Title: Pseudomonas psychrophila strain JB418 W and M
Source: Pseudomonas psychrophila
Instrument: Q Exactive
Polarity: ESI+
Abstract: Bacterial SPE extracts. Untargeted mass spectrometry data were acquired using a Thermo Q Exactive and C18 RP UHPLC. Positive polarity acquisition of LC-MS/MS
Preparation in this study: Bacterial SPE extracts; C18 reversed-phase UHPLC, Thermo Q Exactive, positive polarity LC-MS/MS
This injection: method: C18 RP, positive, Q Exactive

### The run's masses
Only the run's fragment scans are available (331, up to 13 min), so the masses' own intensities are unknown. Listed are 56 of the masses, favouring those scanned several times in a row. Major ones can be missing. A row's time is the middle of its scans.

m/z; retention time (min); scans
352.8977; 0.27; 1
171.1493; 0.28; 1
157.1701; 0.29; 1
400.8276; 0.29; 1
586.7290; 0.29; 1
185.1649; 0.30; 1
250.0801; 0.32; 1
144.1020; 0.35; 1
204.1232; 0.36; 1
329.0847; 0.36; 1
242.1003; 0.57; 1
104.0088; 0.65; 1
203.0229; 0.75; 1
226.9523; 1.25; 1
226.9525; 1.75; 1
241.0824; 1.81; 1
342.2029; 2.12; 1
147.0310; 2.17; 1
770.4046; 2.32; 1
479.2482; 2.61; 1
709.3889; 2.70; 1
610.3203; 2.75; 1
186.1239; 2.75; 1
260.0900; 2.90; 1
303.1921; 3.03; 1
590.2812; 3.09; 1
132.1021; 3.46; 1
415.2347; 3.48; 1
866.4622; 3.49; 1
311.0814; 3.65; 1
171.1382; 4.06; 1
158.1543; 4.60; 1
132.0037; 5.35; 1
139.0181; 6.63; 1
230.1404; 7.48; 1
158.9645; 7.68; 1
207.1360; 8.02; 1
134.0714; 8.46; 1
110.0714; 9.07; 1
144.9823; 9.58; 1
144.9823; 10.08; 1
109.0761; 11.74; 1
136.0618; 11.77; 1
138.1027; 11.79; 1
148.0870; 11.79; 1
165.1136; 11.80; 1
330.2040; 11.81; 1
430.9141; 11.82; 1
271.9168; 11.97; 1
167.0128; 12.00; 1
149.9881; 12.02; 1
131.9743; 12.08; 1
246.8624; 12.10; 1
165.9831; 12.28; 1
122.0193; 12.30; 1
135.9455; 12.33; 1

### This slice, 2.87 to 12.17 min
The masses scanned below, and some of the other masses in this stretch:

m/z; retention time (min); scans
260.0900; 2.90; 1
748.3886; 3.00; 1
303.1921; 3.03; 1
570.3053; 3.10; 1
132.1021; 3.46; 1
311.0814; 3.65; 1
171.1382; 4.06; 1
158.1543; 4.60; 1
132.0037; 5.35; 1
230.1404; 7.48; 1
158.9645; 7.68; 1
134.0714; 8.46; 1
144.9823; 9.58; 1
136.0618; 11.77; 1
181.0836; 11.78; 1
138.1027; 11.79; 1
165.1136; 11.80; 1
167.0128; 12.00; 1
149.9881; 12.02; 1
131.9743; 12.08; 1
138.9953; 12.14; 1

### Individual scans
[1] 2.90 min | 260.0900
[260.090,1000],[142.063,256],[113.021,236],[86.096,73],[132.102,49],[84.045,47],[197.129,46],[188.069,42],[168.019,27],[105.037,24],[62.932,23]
Likely N-lactoyl-phenylalanine, CC(O)C(=O)NC(Cc1ccccc1)C(=O)O (C12H15NO4, [M+Na]+). Confidence 0.90. Likely class: Carboxylic acids and derivatives.
Peak formulas, by exact mass:
260.090 C12H15NNaO4+ precursor
188.069 C9H11NNaO2+ (C3H4O2 lost)
142.063 C8H9NNa+
113.021 C3H6NaO3+
86.096 C5H12N+
84.045 C4H6NO+
Ranked candidates for C12H15NO4 [M+Na]+:
N-lactoyl-phenylalanine, CC(O)C(=O)NC(Cc1ccccc1)C(=O)O (0.90)
not listed (0.10)

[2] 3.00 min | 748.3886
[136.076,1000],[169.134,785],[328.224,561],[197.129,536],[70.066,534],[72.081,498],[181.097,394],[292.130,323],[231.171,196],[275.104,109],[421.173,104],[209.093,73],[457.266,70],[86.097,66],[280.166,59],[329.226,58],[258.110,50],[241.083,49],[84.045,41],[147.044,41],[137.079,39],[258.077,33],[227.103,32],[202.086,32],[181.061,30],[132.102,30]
Tentatively CC(C)CC(NC(=O)C(NC(=O)C1CCCN1C(=O)C(CCC(=O)O)NC(=O)C(CCC(N)=O)NC(=O)C(N)Cc1ccc(O)cc1)C(C)C)C(=O)O or a related isomer (C35H53N7O11, [M+H]+). Confidence 0.54. Likely class: Carboxylic acids and derivatives.
Peak formulas, by exact mass:
292.130 C14H18N3O4+
280.166 C14H22N3O3+
275.104 C15H11N6+
231.171 C11H23N2O3+
209.093 C10H13N2O3+
197.129 C10H17N2O2+
181.097 C9H13N2O2+
169.134 C9H17N2O+
147.044 C9H7O2+
136.076 C8H10NO+
86.097 C5H12N+
84.045 C4H6NO+
72.081 C4H10N+
70.066 C4H8N+

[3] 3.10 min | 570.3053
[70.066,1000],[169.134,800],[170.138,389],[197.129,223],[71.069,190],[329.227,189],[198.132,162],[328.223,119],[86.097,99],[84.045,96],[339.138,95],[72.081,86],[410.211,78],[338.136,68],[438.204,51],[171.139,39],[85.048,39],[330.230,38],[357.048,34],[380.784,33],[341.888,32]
No confident match or formula.

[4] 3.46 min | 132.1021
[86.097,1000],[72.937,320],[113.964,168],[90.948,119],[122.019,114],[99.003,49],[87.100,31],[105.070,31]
Tentatively Leucine, CC(C)CC(N)C(=O)O or a related isomer (C6H13NO2, [M+H]+). Confidence 0.66. Likely class: Carboxylic acids and derivatives.
Peak formulas, by exact mass:
86.097 C5H12N+ (CH2O2 lost)

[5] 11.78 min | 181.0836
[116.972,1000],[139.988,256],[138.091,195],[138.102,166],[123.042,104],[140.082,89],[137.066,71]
Unassigned.

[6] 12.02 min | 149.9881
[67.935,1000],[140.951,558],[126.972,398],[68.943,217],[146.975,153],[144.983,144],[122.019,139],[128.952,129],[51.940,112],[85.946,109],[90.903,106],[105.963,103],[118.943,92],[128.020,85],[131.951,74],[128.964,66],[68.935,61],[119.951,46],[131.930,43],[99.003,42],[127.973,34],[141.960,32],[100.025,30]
Reads as inorganic or metal-containing ion. Confidence 0.80.

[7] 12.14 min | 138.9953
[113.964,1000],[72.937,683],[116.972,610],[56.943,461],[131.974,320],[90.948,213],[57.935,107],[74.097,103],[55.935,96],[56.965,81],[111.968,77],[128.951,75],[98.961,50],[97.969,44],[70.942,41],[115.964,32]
Reads as inorganic or metal-containing ion. Confidence 0.80.

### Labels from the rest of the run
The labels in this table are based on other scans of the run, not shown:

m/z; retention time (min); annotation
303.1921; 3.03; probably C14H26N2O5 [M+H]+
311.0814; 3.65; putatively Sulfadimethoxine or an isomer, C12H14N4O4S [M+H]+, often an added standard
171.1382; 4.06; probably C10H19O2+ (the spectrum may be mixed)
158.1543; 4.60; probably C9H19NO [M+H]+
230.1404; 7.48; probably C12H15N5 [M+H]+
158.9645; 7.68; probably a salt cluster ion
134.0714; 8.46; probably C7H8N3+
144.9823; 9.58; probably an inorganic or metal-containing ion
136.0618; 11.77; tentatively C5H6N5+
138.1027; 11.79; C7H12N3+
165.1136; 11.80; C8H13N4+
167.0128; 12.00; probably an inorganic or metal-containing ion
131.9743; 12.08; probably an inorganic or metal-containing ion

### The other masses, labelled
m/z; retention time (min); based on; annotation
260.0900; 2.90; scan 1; likely N-lactoyl-phenylalanine, C12H15NO4 [M+Na]+
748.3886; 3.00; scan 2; tentatively CC(C)CC(NC(=O)C(NC(=O)C1CCCN1C(=O)C(CCC(=O)O)NC(=O)C(CCC(N)=O)NC(=O)C(N)Cc1ccc(O)cc1)C(C)C)C(=O)O or an isomer, C35H53N7O11 [M+H]+
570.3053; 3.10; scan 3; unlabelled
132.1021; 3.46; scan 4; tentatively Leucine or an isomer, C6H13NO2 [M+H]+
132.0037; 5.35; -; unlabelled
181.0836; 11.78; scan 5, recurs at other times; unlabelled (perhaps background, or a peak's tail)
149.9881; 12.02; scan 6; probably an inorganic or metal-containing ion
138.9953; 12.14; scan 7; probably an inorganic or metal-containing ion